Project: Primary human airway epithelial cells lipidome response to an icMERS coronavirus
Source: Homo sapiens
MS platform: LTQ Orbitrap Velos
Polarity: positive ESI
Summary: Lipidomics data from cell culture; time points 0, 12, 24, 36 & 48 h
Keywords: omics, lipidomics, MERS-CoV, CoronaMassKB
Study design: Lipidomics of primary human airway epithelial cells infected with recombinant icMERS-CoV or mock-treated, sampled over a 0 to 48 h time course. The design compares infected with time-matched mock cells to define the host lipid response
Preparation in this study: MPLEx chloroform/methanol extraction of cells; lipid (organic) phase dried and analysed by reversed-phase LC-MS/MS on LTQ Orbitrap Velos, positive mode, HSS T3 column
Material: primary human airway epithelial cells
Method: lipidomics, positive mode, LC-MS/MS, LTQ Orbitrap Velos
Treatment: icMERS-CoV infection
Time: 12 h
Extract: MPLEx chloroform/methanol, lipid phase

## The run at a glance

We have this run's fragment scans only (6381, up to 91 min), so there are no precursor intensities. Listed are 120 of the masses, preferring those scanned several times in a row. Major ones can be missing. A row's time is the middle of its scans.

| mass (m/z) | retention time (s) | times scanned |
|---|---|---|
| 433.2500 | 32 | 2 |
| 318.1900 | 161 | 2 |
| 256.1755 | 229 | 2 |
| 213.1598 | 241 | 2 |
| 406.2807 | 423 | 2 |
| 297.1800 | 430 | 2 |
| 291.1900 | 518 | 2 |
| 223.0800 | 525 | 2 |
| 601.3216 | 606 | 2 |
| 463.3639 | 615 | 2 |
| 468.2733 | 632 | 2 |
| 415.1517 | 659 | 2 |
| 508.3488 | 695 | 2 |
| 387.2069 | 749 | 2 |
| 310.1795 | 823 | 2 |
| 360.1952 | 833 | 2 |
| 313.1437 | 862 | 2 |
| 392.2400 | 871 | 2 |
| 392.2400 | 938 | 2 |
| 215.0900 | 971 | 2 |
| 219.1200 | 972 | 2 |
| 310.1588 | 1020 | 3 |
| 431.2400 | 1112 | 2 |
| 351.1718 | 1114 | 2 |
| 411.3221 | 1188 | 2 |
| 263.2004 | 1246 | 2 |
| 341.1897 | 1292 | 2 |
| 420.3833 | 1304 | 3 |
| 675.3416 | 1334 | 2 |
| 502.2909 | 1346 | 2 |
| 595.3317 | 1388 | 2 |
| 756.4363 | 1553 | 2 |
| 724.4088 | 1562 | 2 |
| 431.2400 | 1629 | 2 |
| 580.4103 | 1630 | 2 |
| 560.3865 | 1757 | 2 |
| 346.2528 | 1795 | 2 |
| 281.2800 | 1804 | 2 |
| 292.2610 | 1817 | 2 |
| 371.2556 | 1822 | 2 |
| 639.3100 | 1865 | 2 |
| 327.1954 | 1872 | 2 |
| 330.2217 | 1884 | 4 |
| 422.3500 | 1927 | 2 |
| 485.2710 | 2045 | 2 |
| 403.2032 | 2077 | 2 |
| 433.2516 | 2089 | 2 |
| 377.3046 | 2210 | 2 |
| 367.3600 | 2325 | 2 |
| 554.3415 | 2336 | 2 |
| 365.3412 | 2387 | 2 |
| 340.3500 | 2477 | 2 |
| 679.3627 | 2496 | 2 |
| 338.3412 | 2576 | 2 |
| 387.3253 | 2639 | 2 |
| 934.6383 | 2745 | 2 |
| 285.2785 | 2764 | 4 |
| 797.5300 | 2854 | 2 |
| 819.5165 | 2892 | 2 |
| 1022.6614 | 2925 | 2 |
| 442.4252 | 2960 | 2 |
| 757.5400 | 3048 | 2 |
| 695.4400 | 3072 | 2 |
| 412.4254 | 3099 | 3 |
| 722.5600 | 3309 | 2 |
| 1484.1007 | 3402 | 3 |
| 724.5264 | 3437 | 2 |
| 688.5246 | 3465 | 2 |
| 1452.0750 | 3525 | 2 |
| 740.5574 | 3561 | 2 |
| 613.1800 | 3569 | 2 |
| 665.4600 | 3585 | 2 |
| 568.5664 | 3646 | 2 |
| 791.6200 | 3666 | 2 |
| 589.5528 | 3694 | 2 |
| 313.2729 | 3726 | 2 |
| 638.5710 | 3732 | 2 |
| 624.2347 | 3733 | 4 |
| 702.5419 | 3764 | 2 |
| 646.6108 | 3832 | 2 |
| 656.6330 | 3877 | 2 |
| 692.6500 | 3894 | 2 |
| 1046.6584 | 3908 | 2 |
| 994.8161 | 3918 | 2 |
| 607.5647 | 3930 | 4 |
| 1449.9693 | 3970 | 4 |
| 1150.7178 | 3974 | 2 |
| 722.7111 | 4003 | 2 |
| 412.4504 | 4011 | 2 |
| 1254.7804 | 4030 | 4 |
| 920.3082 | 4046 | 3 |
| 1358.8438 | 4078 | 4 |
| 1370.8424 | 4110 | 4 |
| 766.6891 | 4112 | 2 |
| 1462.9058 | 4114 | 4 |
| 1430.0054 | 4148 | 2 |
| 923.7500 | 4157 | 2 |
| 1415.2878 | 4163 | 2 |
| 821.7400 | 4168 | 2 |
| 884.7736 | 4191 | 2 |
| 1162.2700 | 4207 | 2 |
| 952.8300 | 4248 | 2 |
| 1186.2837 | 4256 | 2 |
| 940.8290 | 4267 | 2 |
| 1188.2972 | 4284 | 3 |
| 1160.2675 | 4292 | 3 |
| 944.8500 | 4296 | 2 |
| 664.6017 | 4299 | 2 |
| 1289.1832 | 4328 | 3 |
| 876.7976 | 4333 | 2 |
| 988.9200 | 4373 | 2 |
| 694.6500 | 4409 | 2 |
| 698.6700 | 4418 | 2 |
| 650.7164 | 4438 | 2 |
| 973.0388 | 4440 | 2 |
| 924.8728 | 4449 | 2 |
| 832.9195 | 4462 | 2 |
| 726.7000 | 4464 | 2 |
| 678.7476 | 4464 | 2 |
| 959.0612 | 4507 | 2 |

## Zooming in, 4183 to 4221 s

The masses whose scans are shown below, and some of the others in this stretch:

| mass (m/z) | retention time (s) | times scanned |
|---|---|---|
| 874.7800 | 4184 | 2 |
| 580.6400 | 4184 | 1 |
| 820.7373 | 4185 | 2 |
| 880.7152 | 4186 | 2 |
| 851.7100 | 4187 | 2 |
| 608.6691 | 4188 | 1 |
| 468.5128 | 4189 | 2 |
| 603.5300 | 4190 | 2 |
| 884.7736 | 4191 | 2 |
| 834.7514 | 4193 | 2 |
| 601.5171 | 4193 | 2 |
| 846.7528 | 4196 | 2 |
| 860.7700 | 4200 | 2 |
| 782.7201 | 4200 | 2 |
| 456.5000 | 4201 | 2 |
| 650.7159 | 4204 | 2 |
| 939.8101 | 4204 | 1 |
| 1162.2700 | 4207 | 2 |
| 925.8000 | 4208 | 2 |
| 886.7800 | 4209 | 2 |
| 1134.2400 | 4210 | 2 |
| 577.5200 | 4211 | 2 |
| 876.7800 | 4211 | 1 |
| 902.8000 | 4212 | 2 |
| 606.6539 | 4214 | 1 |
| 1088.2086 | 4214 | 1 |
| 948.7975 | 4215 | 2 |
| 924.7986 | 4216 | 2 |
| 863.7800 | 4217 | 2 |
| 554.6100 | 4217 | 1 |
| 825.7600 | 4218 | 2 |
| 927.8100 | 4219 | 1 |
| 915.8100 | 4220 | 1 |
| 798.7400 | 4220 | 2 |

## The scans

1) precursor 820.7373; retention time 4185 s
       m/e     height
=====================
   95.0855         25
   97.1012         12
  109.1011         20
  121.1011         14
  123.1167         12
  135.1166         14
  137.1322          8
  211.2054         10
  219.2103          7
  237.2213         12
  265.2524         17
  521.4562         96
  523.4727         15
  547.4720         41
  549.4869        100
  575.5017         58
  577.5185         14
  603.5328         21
Level 3: TG 48:2 | C51H94O6 | [M+NH4]+. Sum composition; the individual chains are not resolved.
Peaks:
95.0855: C7H11+
97.1012: C7H13+
109.1011: C8H13+
121.1011: C9H13+
123.1167: C9H15+
135.1166: C10H15+
137.1322: C10H17+
211.2054: C14H27O+
219.2103: C16H27+
237.2213: C16H29O+
265.2524: C18H33O+
521.4562: C33H61O4+
523.4727: C33H63O4+
547.4720: C35H63O4+
549.4869: C35H65O4+
575.5017: C37H67O4+
577.5185: C37H69O4+
603.5328: C39H71O4+

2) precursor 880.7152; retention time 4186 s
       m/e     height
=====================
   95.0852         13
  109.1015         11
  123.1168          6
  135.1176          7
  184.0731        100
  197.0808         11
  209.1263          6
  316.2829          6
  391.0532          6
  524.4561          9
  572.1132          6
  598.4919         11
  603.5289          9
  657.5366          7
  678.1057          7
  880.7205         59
ether phosphatidylcholine; PC O-44:4; C52H98NO7P; [M+H]+.
Peaks:
95.0852: C7H11+
109.1015: C8H13+
123.1168: C9H15+
135.1176: C10H15+
184.0731: C5H15NO4P+
197.0808: C10H13O4+
316.2829: C18H38NO3+
598.4919: C39H66O4+•
880.7205: C52H99NO7P+ (precursor)

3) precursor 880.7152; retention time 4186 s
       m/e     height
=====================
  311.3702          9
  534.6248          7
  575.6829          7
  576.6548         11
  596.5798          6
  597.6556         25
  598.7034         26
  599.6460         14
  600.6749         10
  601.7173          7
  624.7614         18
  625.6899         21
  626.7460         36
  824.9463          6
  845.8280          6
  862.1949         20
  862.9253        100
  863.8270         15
Best ion formula, uncertain: C52H99NO7P+.

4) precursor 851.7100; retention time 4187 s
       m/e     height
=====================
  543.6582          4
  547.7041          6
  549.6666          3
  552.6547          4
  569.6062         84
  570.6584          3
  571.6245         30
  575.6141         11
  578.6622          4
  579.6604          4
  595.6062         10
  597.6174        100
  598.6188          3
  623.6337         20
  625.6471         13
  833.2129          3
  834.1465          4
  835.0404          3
C53H96NaO6+; most likely C53H96O6 as [M+Na]+. No structure assigned. Confidence 0.90. Class: Glycerolipids. This scan alone may not settle the call.
Peaks:
575.6141: C40H79O+
597.6174: C39H81O3+
623.6337: C41H83O3+
625.6471: C41H85O3+

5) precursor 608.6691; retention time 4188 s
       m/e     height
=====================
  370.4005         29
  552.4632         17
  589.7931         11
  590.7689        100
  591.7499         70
Best ion formula, uncertain: C41H86NO+.

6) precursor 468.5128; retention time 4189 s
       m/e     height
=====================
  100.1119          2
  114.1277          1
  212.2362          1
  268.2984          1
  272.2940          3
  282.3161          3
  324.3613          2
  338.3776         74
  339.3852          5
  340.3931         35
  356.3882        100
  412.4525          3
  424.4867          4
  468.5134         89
C31H66NO+; most likely C31H66NO as [M]+. No structure assigned. Confidence 0.85.
Peaks:
338.3776: C23H48N+ (C8H18O lost)
340.3931: C23H50N+ (C8H16O lost)
356.3882: C23H50NO+ (C8H16 lost)
468.5134: C31H66NO+ (precursor)

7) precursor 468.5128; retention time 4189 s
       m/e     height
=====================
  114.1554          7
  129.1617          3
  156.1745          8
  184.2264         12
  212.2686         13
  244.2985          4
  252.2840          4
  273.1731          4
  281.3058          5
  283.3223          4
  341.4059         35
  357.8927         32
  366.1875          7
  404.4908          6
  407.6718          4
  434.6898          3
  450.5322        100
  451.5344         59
Composition C31H66NO+; not identified further. This scan alone may not settle the call. Some main peaks are unassigned, so the spectrum may be mixed.

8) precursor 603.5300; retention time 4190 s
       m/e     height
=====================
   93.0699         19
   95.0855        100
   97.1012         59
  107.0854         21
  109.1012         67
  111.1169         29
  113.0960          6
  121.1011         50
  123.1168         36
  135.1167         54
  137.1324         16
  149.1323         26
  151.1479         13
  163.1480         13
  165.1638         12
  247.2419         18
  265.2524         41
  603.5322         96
Fragments with one fitting formula: 165.1638 C12H21+, 163.1480 C12H19+, 151.1479 C11H19+, 149.1323 C11H17+, 137.1324 C10H17+, 135.1167 C10H15+, 123.1168 C9H15+, 121.1011 C9H13+, 111.1169 C8H15+, 109.1012 C8H13+, 107.0854 C8H11+, 97.1012 C7H13+, 95.0855 C7H11+, 93.0699 C7H9+. No formula scored well. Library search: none.

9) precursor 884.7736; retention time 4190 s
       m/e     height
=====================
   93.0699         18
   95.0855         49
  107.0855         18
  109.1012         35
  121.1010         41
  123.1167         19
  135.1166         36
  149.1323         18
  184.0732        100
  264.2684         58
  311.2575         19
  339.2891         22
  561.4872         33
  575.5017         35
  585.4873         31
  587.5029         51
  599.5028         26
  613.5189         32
Level 4: C56H102NO6+.
Peaks:
93.0699: C7H9+
95.0855: C7H11+
107.0855: C8H11+
109.1012: C8H13+
121.1010: C9H13+
123.1167: C9H15+
135.1166: C10H15+
149.1323: C11H17+
264.2684: C18H34N+
311.2575: C19H35O3+
339.2891: C21H39O3+
561.4872: C36H65O4+
575.5017: C37H67O4+
585.4873: C38H65O4+
587.5029: C38H67O4+
599.5028: C39H67O4+
613.5189: C40H69O4+

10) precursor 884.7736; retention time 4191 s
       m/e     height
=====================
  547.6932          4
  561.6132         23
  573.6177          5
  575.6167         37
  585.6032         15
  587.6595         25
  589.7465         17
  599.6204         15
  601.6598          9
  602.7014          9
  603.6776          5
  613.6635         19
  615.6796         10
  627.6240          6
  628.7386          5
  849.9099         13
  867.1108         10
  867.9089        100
Best ion formula, uncertain: C56H102NO6+. This scan alone may not settle the call.

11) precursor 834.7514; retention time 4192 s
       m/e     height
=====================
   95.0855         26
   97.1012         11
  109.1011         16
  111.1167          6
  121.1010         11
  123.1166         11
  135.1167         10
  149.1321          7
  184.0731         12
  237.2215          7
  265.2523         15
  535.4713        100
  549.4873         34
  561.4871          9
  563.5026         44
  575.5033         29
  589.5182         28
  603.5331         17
[M+NH4]+ of TG 49:2, C52H96O6 (rule-based lipid annotation).
Peaks:
95.0855: C7H11+
97.1012: C7H13+
109.1011: C8H13+
111.1167: C8H15+
121.1010: C9H13+
123.1166: C9H15+
135.1167: C10H15+
149.1321: C11H17+
237.2215: C16H29O+
265.2523: C18H33O+
535.4713: C34H63O4+
549.4873: C35H65O4+
561.4871: C36H65O4+
563.5026: C36H67O4+
575.5033: C37H67O4+
589.5182: C38H69O4+
603.5331: C39H71O4+

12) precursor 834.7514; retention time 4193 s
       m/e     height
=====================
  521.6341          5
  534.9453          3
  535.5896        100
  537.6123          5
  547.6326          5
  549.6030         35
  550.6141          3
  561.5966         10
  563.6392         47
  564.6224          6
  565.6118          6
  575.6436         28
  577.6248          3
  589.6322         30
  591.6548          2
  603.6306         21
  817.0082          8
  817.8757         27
Composition C52H100NO6+; not identified further. This scan alone may not settle the call.

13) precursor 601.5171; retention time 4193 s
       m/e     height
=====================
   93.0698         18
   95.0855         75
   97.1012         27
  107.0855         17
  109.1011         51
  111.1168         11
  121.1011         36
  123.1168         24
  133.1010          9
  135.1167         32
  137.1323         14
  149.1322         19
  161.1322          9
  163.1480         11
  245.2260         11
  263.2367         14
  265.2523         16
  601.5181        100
C39H69O4+; most likely C39H70O5 as [M+H-H2O]+. No structure assigned. Confidence 0.85.
Peaks:
93.0698: C7H9+
95.0855: C7H11+
97.1012: C7H13+
107.0855: C8H11+
109.1011: C8H13+
111.1168: C8H15+
121.1011: C9H13+
123.1168: C9H15+
133.1010: C10H13+
135.1167: C10H15+
137.1323: C10H17+
149.1322: C11H17+
161.1322: C12H17+
163.1480: C12H19+
245.2260: C18H29+
263.2367: C18H31O+
265.2523: C18H33O+
601.5181: C39H69O4+ (precursor)

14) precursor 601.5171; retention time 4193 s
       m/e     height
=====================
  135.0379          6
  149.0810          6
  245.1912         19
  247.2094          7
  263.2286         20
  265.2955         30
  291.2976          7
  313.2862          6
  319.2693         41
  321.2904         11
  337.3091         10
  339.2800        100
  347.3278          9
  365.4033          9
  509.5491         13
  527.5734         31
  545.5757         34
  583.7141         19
Best ion formula, uncertain: C39H69O4+. Some main peaks are unassigned, so the spectrum may be mixed.

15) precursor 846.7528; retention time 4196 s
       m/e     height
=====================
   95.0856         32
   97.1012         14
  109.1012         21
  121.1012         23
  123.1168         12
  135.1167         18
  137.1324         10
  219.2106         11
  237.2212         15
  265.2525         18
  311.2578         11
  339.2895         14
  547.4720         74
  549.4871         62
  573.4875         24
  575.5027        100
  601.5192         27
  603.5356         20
triacylglycerol; TG 50:3; C53H96O6; [M+NH4]+.
Peaks:
95.0856: C7H11+
97.1012: C7H13+
109.1012: C8H13+
121.1012: C9H13+
123.1168: C9H15+
135.1167: C10H15+
137.1324: C10H17+
219.2106: C16H27+
237.2212: C16H29O+
265.2525: C18H33O+
311.2578: C19H35O3+
339.2895: C21H39O3+
547.4720: C35H63O4+
549.4871: C35H65O4+
573.4875: C37H65O4+
575.5027: C37H67O4+
601.5192: C39H69O4+
603.5356: C39H71O4+

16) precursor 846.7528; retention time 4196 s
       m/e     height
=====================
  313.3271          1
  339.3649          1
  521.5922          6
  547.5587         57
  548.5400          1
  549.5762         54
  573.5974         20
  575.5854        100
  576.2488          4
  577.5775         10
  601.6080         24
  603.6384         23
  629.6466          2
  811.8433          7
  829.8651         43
Composition C53H100NO6+; not identified further. This scan alone may not settle the call.

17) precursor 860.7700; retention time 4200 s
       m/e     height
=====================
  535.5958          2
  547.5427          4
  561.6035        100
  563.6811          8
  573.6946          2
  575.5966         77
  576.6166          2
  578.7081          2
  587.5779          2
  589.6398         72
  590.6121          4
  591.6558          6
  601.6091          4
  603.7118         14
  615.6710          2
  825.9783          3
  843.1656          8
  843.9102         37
Best ion formula, uncertain: C54H102NO6+.

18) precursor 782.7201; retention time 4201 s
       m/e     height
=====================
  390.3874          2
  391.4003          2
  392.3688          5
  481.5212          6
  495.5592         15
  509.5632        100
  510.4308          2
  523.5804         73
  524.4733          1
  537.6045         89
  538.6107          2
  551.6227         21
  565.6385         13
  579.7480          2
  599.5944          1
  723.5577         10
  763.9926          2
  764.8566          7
Best ion formula, uncertain: C48H96NO6+.
Peaks:
509.5632: C35H73O+
523.5804: C36H75O+

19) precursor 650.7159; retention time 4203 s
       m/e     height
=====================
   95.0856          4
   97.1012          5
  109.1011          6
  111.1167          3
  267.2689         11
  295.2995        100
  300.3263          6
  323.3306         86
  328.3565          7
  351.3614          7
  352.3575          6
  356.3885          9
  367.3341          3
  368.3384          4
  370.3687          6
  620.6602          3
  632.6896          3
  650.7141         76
Tentative formulas, best first: C44H92NO+, score 0.51. Under C44H92NO+: assigned ions: 356.3885 C23H50NO+, 351.3614 C24H47O+, 328.3565 C21H46NO+, 323.3306 C22H43O+, 300.3263 C19H42NO+, 295.2995 C20H39O+, 267.2689 C18H35O+, 109.1011 C8H13+, 97.1012 C7H13+, 95.0856 C7H11+. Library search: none.

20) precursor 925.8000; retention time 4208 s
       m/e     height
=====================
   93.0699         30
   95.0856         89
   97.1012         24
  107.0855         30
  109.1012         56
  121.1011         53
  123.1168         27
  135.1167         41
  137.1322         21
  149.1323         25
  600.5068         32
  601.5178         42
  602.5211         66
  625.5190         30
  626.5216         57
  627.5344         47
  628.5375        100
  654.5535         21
Best ion formula, uncertain: C59H106NO6+. The selected precursor is its M+1 isotope peak. Confidence 0.81.

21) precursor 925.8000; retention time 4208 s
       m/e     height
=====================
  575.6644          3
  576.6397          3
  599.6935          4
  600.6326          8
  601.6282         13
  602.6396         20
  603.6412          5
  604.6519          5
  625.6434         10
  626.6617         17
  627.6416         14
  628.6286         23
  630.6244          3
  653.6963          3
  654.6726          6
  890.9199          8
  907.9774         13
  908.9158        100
Best ion formula, uncertain: C59H106NO6+. The selected precursor is its M+1 isotope peak.

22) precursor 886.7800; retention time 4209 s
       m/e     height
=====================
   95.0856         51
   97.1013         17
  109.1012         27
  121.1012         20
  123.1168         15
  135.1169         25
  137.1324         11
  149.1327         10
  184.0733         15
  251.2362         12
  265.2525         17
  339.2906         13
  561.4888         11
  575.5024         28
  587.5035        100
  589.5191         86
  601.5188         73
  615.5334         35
triacylglycerol; TG 53:4; C56H100O6; [M+NH4]+.
Peaks:
95.0856: C7H11+
97.1013: C7H13+
109.1012: C8H13+
121.1012: C9H13+
123.1168: C9H15+
135.1169: C10H15+
137.1324: C10H17+
149.1327: C11H17+
251.2362: C17H31O+
265.2525: C18H33O+
339.2906: C21H39O3+
561.4888: C36H65O4+
575.5024: C37H67O4+
587.5035: C38H67O4+
589.5191: C38H69O4+
601.5188: C39H69O4+
615.5334: C40H71O4+

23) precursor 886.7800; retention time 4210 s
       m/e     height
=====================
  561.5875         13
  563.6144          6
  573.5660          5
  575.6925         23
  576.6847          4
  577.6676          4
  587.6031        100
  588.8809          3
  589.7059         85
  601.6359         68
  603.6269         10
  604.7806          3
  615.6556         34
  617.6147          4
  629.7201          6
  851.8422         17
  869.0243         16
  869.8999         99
Composition C56H104NO6+; not identified further. This scan alone may not settle the call.

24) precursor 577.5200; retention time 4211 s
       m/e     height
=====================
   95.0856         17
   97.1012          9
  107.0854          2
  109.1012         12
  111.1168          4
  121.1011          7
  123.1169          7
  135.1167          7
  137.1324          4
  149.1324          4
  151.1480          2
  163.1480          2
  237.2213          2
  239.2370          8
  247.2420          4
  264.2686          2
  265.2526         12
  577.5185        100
Composition C37H69O4+; not identified further. Confidence 1.00. Class: Glycerolipids.
Peaks:
95.0856: C7H11+
97.1012: C7H13+
107.0854: C8H11+
109.1012: C8H13+
111.1168: C8H15+
121.1011: C9H13+
123.1169: C9H15+
135.1167: C10H15+
137.1324: C10H17+
149.1324: C11H17+
151.1480: C11H19+
163.1480: C12H19+
237.2213: C16H29O+
239.2370: C16H31O+
247.2420: C18H31+
265.2526: C18H33O+
577.5185: C37H69O4+ (precursor)

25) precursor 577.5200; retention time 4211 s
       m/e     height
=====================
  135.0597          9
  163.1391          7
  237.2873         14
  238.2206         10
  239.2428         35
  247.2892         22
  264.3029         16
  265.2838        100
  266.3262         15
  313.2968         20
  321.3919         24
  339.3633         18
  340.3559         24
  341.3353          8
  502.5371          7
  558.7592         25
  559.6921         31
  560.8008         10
Composition C37H69O4+; not identified further. This scan alone may not settle the call.

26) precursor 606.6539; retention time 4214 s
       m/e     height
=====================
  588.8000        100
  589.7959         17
Likely inorganic or metal-containing ion. This scan alone may not settle the call. Confidence 0.78.

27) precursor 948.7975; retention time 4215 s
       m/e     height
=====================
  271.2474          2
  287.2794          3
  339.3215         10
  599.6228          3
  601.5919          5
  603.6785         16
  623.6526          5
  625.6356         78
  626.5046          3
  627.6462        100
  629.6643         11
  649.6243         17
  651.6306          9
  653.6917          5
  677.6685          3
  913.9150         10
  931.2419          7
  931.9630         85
Best ion formula, uncertain: C61H106NO6+. Confidence 0.59.
Peaks:
601.5919: C41H77O2+
603.6785: C43H87+
627.6462: C44H83O+
649.6243: C46H81O+
651.6306: C42H83O4+

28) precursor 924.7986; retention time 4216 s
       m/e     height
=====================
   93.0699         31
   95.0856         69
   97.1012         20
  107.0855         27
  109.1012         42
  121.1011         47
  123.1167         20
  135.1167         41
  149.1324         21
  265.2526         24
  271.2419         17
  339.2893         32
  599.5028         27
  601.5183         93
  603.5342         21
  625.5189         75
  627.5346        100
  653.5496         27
[M+NH4]+ of TG 56:6, C59H102O6 (rule-based lipid annotation).
Peaks:
93.0699: C7H9+
95.0856: C7H11+
97.1012: C7H13+
107.0855: C8H11+
109.1012: C8H13+
121.1011: C9H13+
123.1167: C9H15+
135.1167: C10H15+
149.1324: C11H17+
265.2526: C18H33O+
271.2419: C20H31+
339.2893: C21H39O3+
599.5028: C39H67O4+
601.5183: C39H69O4+
603.5342: C39H71O4+
625.5189: C41H69O4+
627.5346: C41H71O4+
653.5496: C43H73O4+

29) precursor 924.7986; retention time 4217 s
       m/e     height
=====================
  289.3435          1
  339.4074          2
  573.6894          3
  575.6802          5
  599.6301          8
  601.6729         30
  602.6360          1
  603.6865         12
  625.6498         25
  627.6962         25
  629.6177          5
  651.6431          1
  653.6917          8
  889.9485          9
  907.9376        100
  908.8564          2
Best ion formula, uncertain: C59H106NO6+. Some main peaks are unassigned, so the spectrum may be mixed.

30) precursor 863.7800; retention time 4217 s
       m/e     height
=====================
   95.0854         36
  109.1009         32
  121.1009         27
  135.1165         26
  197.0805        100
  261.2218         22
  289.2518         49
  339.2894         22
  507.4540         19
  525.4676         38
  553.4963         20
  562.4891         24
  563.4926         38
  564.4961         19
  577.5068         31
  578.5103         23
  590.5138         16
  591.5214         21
Fragments with one fitting formula: 135.1165 C10H15+, 121.1009 C9H13+, 109.1009 C8H13+, 95.0854 C7H11+. No formula scored well. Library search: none.

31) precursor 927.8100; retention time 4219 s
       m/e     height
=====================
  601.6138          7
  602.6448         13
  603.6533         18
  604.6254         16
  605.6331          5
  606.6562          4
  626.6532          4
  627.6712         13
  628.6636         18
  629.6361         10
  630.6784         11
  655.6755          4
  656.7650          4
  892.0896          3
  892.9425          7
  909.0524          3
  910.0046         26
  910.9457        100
Best ion formula, uncertain: C58H107N2O6+. This ion alone may not settle the call. Some main peaks are unassigned, so the spectrum may be mixed.

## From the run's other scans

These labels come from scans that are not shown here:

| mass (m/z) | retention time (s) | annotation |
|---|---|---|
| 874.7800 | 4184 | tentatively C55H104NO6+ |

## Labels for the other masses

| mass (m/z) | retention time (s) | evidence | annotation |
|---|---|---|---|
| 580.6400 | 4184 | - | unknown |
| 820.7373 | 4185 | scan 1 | TG 48:2, C51H94O6 [M+NH4]+ |
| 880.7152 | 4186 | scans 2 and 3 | PC O-44:4, C52H98NO7P [M+H]+ |
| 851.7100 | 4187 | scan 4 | probably C53H96O6 [M+Na]+ |
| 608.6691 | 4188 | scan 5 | tentatively C41H86NO+ |
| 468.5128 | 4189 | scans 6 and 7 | probably C31H66NO [M]+ |
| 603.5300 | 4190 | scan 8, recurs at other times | unknown (perhaps background, or a peak's tail) |
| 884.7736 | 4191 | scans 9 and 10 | C56H102NO6+ |
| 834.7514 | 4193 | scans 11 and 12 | TG 49:2, C52H96O6 [M+NH4]+ |
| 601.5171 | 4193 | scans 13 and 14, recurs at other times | probably C39H70O5 [M+H-H2O]+ (perhaps background, or a peak's tail) |
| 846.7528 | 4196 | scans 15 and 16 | TG 50:3, C53H96O6 [M+NH4]+ |
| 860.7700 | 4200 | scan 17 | tentatively C54H102NO6+ |
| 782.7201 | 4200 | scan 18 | tentatively C48H96NO6+ |
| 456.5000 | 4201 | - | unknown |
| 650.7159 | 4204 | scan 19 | unknown |
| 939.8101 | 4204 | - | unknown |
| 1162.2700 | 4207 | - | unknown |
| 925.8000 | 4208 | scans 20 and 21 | perhaps an isotope peak of C59H106NO6+ |
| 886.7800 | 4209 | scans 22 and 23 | TG 53:4, C56H100O6 [M+NH4]+ |
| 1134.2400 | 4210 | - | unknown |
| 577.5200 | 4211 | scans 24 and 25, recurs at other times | C37H69O4+ (perhaps background, or a peak's tail) |
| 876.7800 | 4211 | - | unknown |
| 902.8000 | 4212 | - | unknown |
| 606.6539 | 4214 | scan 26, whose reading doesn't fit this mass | unknown |
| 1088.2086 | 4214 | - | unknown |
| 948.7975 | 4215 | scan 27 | tentatively C61H106NO6+ |
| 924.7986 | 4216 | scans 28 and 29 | TG 56:6, C59H102O6 [M+NH4]+ |
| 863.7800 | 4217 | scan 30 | unknown |
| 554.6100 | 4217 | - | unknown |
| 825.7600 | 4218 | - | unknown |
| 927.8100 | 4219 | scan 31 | tentatively C58H107N2O6+ (the spectrum may be mixed) |
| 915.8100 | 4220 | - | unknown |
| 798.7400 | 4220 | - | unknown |